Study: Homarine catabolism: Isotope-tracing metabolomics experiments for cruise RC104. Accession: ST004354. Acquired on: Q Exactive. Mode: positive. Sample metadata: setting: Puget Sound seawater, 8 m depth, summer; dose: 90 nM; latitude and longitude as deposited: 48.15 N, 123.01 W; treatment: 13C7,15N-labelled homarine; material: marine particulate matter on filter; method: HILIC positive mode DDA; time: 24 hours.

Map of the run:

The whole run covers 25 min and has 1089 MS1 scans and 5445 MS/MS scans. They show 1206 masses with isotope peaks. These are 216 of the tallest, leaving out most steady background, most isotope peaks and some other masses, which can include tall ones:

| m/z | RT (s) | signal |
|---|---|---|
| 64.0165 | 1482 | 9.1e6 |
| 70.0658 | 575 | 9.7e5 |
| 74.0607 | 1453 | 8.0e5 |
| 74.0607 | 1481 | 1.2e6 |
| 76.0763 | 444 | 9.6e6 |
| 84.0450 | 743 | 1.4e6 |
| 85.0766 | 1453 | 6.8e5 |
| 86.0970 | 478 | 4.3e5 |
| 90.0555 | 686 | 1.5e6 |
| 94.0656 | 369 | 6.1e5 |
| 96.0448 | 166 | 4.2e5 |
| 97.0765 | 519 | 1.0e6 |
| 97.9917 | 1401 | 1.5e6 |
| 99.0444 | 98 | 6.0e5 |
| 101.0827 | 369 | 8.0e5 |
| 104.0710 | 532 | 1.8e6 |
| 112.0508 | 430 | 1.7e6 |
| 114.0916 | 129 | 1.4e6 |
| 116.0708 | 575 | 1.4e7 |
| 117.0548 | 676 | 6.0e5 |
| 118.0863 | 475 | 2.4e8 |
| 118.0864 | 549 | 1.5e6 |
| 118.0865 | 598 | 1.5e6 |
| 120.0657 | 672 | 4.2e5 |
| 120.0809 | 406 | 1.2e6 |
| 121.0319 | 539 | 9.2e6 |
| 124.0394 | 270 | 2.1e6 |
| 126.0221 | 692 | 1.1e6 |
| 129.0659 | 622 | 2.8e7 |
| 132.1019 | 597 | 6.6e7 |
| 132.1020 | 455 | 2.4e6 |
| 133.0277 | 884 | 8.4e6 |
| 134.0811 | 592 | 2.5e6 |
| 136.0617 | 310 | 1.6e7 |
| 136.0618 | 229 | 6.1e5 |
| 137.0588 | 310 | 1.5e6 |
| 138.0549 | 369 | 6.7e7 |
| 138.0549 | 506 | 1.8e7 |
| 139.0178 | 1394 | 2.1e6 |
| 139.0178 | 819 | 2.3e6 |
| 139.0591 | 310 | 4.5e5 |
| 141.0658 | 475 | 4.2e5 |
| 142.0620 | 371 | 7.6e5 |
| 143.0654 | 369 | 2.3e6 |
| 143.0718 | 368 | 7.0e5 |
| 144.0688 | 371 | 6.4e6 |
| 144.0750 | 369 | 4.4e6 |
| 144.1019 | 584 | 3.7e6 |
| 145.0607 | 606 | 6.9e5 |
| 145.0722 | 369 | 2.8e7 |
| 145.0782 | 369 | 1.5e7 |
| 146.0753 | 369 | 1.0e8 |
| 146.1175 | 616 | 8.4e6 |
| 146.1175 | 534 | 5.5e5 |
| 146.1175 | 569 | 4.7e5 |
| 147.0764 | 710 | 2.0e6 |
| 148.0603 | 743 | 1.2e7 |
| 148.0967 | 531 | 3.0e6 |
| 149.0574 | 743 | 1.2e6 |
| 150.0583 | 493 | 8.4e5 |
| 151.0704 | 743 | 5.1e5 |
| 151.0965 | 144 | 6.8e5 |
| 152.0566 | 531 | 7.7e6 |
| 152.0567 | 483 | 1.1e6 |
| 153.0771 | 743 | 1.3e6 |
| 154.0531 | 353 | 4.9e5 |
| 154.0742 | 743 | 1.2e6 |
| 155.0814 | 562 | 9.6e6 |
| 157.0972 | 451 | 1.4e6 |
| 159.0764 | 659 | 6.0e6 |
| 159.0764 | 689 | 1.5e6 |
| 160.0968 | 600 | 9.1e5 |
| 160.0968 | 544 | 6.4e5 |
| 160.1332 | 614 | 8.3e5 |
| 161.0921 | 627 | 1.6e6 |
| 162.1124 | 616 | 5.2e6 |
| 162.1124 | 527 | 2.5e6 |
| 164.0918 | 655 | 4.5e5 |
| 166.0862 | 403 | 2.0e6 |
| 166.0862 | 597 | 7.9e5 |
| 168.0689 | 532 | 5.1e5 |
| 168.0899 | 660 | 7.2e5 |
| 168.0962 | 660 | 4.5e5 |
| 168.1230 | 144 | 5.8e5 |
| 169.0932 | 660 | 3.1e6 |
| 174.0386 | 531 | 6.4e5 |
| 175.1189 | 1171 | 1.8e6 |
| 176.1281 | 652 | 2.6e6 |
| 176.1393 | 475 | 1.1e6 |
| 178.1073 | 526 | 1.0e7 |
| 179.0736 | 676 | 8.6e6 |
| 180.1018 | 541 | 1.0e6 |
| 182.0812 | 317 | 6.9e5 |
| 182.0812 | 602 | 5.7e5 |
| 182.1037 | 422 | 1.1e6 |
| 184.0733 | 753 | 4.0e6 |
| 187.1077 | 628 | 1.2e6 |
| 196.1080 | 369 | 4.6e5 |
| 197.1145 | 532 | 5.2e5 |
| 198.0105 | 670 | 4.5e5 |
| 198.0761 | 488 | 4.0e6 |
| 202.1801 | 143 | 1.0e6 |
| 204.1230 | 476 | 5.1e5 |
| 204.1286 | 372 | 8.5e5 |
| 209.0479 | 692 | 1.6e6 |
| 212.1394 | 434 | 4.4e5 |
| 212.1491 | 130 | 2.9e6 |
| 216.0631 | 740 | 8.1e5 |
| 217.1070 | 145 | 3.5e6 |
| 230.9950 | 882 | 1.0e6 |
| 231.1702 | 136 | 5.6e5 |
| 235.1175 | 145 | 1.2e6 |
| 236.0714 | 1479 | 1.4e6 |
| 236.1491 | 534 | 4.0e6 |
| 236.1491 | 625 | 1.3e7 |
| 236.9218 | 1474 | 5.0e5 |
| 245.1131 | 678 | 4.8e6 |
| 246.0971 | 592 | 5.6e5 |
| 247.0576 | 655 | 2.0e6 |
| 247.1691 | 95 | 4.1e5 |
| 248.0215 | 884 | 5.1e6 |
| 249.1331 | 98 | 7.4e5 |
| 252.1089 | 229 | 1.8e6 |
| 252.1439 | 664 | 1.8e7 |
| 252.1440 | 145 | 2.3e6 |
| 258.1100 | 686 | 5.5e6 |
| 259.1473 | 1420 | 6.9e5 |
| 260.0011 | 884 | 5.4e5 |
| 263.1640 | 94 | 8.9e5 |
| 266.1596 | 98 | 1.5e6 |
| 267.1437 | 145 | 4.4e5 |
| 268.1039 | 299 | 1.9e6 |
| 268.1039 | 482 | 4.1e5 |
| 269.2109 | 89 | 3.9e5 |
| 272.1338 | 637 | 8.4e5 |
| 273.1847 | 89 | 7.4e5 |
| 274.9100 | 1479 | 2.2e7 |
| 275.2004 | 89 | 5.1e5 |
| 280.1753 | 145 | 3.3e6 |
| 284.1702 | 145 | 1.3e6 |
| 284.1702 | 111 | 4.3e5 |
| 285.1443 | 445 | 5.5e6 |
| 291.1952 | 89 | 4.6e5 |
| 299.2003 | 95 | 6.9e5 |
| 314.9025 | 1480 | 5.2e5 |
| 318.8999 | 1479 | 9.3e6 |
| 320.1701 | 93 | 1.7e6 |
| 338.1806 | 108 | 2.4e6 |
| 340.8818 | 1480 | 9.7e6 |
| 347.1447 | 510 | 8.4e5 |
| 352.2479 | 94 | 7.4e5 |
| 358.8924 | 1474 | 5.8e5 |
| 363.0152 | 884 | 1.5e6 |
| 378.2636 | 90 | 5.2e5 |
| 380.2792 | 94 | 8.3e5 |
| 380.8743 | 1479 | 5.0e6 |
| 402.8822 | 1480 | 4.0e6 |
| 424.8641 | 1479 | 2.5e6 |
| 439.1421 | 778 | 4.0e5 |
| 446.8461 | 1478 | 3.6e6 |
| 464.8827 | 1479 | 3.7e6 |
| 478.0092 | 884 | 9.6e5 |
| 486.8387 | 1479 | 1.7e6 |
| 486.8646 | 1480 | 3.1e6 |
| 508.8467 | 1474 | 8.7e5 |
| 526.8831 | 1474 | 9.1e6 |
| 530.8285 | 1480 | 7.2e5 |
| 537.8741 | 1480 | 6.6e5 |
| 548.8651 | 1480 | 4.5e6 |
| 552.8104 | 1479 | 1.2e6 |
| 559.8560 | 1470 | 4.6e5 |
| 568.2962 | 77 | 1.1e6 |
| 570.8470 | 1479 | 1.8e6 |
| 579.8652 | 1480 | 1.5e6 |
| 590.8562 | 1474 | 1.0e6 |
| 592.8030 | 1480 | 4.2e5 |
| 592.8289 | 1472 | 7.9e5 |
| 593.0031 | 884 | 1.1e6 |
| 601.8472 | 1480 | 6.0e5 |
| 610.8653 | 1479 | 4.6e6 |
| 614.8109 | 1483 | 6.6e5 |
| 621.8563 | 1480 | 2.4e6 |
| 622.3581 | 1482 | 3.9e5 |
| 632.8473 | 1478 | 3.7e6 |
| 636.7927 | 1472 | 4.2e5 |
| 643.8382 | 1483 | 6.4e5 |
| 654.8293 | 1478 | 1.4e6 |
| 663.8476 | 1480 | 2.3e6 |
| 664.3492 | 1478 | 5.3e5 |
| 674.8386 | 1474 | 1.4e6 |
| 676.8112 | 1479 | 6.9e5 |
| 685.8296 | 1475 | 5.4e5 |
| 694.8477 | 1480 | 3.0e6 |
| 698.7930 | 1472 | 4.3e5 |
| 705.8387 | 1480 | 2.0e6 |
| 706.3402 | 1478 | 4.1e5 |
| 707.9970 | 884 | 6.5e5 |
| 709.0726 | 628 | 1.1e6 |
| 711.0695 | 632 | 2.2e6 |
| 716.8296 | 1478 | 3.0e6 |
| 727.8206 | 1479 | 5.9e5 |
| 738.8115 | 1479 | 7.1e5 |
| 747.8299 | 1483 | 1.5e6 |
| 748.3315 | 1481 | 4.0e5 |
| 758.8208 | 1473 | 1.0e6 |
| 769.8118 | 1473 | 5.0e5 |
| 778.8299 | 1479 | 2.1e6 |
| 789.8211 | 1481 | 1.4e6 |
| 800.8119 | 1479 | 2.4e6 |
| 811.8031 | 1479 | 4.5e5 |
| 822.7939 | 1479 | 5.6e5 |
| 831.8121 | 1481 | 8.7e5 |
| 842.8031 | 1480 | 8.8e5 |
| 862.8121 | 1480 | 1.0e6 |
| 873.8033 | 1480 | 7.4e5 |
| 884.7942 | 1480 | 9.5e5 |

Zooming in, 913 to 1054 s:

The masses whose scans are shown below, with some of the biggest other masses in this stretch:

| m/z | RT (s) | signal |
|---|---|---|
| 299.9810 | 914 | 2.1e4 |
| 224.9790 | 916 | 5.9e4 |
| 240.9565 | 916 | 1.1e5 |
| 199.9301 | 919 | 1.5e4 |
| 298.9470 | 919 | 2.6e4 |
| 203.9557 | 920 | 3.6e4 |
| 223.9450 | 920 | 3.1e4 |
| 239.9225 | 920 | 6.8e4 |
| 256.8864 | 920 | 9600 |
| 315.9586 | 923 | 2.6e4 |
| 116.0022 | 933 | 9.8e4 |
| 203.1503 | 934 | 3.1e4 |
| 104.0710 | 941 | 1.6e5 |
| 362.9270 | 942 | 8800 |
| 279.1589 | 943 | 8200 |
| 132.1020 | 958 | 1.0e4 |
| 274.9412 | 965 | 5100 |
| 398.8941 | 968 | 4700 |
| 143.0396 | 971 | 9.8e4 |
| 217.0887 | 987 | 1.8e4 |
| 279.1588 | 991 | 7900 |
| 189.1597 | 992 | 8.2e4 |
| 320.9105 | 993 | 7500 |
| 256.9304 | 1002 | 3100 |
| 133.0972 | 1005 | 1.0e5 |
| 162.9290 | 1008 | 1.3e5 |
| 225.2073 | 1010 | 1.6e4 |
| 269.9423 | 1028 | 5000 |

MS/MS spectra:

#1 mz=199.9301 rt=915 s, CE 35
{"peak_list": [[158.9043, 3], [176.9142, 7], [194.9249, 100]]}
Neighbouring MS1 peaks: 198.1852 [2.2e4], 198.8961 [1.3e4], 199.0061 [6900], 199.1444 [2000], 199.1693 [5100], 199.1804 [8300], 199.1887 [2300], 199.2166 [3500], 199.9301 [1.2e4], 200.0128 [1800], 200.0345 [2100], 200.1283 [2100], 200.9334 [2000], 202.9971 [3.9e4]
Likely inorganic or metal-containing ion.

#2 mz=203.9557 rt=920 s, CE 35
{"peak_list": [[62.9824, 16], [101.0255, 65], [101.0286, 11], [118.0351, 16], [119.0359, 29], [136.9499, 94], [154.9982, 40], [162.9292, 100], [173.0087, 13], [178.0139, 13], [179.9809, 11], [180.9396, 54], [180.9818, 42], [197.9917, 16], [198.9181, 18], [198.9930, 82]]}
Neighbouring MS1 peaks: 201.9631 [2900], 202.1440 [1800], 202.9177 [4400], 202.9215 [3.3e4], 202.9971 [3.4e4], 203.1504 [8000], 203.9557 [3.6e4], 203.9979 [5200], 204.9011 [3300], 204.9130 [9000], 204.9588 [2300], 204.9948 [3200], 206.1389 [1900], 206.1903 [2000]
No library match. Formula: undetermined.

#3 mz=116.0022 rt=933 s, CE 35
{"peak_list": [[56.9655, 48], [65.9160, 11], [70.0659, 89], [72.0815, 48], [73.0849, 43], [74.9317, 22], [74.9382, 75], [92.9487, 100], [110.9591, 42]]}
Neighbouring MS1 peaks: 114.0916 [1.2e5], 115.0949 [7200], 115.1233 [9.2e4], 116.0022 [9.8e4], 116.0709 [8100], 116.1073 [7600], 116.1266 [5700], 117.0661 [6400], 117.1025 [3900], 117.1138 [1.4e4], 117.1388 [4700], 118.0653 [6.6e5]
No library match. Formula: undetermined.

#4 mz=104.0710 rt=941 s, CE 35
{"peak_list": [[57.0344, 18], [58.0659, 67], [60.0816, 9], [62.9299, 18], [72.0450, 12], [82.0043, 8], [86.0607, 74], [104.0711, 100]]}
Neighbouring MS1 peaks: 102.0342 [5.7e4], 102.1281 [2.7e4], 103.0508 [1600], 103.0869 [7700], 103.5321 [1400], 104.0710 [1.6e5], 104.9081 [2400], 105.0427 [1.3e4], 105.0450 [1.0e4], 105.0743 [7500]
Likely formula C4H9NO2 ([M+H]+, ion C4H10NO2+). Class: Carboxylic acids and derivatives.
Ranked candidates for C4H9NO2 [M+H]+:
3-aminoisobutanoic acid, CC(CN)C(=O)O: 0.46
not listed: 0.54
Fragment ions:
m/z 104.0711 C4H10NO2+ (precursor)
m/z 86.0607 C4H8NO+ (H2O lost)
m/z 72.0450 C3H6NO+ (CH4O lost)
m/z 60.0816 C3H10N+ (CO2 lost)
m/z 58.0659 C3H8N+ (CH2O2 lost)
m/z 57.0344 C3H5O+ (CH5NO lost)

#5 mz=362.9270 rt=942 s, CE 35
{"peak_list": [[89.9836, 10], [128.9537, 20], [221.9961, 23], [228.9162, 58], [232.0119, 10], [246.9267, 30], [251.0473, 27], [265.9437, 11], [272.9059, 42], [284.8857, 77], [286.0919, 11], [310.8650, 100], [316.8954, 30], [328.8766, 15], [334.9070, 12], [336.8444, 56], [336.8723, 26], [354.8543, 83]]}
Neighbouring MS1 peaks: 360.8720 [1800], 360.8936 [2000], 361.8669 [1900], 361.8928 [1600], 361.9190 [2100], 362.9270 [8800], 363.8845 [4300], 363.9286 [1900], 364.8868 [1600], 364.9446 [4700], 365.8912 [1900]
Likely salt cluster ion.

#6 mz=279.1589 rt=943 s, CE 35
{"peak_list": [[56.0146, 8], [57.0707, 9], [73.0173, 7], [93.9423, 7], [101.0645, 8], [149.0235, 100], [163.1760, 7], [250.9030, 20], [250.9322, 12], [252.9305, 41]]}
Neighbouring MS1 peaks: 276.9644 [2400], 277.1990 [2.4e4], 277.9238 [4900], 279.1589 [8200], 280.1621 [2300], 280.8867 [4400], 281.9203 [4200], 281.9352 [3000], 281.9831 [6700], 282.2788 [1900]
Likely formula C16H22O4 ([M+H]+, ion C16H23O4+). Class: Benzene and substituted derivatives.
Fragment ions:
m/z 149.0235 C8H5O3+
m/z 57.0707 C4H9+

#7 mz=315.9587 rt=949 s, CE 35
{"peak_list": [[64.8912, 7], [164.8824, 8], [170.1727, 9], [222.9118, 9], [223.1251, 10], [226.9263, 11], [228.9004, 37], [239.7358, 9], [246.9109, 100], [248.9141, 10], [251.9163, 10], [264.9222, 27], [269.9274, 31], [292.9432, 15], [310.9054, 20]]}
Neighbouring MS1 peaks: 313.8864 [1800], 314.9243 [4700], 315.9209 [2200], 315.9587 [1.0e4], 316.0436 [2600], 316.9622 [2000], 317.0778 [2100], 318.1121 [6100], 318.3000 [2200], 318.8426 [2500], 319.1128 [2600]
Likely inorganic or metal-containing ion.

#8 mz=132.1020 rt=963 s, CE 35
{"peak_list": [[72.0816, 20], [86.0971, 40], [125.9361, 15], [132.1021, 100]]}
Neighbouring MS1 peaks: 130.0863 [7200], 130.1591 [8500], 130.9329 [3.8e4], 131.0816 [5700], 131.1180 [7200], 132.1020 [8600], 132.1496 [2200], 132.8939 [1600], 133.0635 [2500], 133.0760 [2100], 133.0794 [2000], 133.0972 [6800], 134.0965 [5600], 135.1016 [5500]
Likely formula C6H13NO2 ([M+H]+, ion C6H14NO2+). Class: Carboxylic acids and derivatives.
Ranked candidates for C6H13NO2 [M+H]+:
Leucine, CC(C)CC(N)C(=O)O: 0.27
Isoleucine, CCC(C)C(N)C(=O)O: 0.05
Norleucine, CCCCC(N)C(=O)O: 0.05
not listed: 0.63
Fragment ions:
m/z 132.1021 C6H14NO2+ (precursor)
m/z 86.0971 C5H12N+ (CH2O2 lost)
m/z 72.0816 C4H10N+ (C2H4O2 lost)

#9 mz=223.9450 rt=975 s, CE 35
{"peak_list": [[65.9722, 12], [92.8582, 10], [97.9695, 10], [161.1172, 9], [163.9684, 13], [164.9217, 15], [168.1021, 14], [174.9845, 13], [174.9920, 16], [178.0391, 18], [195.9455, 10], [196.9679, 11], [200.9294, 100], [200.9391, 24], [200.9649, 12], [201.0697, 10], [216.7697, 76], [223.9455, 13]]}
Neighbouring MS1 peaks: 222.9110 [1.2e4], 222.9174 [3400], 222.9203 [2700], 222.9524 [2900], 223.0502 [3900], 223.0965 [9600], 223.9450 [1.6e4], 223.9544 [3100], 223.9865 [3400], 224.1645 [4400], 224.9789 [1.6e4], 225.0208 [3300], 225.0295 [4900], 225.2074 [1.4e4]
Likely inorganic or metal-containing ion.

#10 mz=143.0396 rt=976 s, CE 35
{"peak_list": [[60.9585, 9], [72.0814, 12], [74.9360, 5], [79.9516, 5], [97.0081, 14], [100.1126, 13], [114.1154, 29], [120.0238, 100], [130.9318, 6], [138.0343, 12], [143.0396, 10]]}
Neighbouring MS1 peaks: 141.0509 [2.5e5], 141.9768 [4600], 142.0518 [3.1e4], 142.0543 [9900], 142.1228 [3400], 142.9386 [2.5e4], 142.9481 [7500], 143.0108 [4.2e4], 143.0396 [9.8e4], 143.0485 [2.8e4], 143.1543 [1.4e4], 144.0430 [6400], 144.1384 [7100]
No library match. Formula: undetermined. The spectrum may be mixed.

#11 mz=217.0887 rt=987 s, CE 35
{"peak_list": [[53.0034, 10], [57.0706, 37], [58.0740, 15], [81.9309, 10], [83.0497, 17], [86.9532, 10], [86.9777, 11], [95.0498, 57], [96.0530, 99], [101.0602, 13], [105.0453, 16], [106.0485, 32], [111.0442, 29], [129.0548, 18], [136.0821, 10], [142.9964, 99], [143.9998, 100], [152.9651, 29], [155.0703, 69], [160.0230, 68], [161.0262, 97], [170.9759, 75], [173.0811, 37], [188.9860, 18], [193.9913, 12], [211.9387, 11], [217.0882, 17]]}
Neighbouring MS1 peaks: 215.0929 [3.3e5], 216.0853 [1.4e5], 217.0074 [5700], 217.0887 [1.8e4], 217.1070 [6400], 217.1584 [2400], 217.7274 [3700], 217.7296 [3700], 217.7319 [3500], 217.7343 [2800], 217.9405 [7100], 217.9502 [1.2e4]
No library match. Formula: undetermined. Mass differences fit C4H8 to 161.0262. Low-mass fragments fit 155.0703 C8H11O3+, 129.0548 C6H9O3+, 111.0442 C6H7O2+, 101.0602 C5H9O2+, 95.0498 C6H7O+, 83.0497 C5H7O+.

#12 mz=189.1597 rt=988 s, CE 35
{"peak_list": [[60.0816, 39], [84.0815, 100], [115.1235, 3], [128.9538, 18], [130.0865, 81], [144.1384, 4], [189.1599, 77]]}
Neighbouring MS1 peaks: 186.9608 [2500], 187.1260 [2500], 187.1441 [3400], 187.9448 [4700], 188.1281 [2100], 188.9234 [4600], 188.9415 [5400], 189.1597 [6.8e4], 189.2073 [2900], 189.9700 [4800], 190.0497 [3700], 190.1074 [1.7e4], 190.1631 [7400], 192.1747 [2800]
Ion formula C9H21N2O2+; adduct and structure open.
Fragment ions:
m/z 189.1599 C9H21N2O2+ (precursor)
m/z 144.1384 C8H18NO+ (CH3NO lost)
m/z 130.0865 C6H12NO2+ (C3H9N lost)
m/z 84.0815 C5H10N+
m/z 60.0816 C3H10N+

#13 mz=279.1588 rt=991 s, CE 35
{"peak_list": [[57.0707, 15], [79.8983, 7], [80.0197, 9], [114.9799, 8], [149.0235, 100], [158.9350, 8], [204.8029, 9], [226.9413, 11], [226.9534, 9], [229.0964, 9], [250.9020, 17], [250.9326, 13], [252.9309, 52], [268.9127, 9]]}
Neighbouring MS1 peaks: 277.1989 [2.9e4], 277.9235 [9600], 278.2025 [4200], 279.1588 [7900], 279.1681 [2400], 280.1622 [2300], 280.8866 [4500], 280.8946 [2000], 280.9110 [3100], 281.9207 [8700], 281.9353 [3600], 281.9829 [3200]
Ion formula C16H23O4+; adduct and structure open.
Fragment ions:
m/z 149.0235 C8H5O3+
m/z 57.0707 C4H9+

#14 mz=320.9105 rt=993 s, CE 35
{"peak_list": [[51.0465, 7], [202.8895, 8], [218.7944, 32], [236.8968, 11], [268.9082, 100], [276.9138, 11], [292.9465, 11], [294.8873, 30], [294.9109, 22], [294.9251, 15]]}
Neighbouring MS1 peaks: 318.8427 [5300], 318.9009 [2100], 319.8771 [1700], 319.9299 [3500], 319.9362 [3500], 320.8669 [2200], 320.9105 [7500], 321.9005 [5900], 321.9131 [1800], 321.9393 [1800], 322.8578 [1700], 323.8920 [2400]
Likely inorganic or metal-containing ion.

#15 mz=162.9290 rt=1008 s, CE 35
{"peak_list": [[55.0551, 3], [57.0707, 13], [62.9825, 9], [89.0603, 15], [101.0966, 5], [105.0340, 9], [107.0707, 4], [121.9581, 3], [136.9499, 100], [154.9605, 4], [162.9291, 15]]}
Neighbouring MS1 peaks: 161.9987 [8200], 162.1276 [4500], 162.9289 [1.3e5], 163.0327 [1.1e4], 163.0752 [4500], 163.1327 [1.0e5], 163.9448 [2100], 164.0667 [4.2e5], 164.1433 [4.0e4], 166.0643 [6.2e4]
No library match. Formula: undetermined.

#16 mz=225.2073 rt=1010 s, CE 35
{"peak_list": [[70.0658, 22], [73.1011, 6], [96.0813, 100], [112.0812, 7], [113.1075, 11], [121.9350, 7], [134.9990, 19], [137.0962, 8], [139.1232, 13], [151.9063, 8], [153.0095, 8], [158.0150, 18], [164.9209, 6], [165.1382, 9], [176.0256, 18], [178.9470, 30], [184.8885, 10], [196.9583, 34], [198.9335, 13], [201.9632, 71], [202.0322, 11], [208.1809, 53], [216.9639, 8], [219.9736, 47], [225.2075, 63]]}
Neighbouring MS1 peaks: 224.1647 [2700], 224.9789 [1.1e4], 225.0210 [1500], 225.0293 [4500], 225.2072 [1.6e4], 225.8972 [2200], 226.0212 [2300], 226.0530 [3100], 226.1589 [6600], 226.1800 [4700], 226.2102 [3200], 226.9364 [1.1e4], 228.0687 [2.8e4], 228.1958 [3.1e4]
Best ion formula, uncertain: C12H25N4+. The call may need more than this one scan. The spectrum may be mixed.

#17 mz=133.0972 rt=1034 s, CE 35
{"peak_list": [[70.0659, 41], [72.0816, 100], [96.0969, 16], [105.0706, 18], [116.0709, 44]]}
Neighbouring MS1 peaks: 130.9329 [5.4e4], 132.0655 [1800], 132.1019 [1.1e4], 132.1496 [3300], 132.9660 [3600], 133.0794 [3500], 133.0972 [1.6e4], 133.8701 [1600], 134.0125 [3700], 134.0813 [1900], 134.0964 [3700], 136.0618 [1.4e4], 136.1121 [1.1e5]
Likely formula C5H12N2O2 ([M+H]+, ion C5H13N2O2+).
Ranked candidates:
Ornithine, NCCCC(N)C(=O)O as [M+H]+: 0.17
2-(1-aminoethylamino)propanoic acid, CC(N)NC(C)C(=O)O as [M+H]+: 0.07
Proline, O=C(O)C1CCCN1 as [M+NH4]+: 0.06
not listed: 0.70
Fragment ions:
m/z 116.0709 C5H10NO2+ (NH3 lost)
m/z 72.0816 C4H10N+ (CH3NO2 lost)
m/z 70.0659 C4H8N+ (CH5NO2 lost)

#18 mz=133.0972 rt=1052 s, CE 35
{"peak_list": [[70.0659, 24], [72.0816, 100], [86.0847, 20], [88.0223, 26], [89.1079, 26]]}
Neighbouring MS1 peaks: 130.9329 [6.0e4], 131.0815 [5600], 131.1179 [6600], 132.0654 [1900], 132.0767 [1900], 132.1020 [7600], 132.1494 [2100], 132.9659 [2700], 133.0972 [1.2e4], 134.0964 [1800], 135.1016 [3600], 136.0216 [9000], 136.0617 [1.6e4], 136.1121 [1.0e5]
Likely formula C5H12N2O2 ([M+H]+, ion C5H13N2O2+).
Fragment ions:
m/z 89.1079 C4H13N2+ (CO2 lost)
m/z 72.0816 C4H10N+ (CH3NO2 lost)
m/z 70.0659 C4H8N+ (CH5NO2 lost)

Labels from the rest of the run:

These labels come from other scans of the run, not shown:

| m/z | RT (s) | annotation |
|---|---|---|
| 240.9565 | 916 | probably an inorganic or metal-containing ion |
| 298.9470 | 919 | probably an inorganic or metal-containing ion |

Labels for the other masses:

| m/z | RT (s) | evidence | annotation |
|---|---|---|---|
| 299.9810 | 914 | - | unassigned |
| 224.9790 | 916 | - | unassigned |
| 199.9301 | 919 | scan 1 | probably an inorganic or metal-containing ion |
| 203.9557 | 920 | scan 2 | unassigned |
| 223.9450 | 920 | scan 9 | probably an inorganic or metal-containing ion |
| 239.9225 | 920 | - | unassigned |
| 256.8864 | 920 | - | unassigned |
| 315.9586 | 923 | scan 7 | probably an inorganic or metal-containing ion |
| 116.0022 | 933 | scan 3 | unassigned |
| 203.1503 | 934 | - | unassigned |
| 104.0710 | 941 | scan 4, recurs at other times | probably C4H9NO2 [M+H]+ (perhaps background, or a peak's tail) |
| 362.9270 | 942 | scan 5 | probably a salt cluster ion |
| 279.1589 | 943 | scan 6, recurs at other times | probably C16H22O4 [M+H]+ (perhaps background, or a peak's tail) |
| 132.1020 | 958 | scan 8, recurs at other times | probably C6H13NO2 [M+H]+ (perhaps background, or a peak's tail) |
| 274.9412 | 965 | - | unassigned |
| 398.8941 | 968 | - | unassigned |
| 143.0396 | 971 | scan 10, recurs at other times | unassigned (perhaps background, or a peak's tail) |
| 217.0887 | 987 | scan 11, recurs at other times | unassigned (perhaps background, or a peak's tail) |
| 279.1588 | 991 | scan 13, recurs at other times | C16H23O4+ (perhaps background, or a peak's tail) |
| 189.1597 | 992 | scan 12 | C9H21N2O2+ |
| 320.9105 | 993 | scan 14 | probably an inorganic or metal-containing ion |
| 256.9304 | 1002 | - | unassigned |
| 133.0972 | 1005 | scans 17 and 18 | probably C5H12N2O2 [M+H]+ |
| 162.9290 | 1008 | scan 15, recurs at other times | unassigned (perhaps background, or a peak's tail) |
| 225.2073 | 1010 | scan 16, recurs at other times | tentatively C12H25N4+ (the spectrum may be mixed) (perhaps background, or a peak's tail) |
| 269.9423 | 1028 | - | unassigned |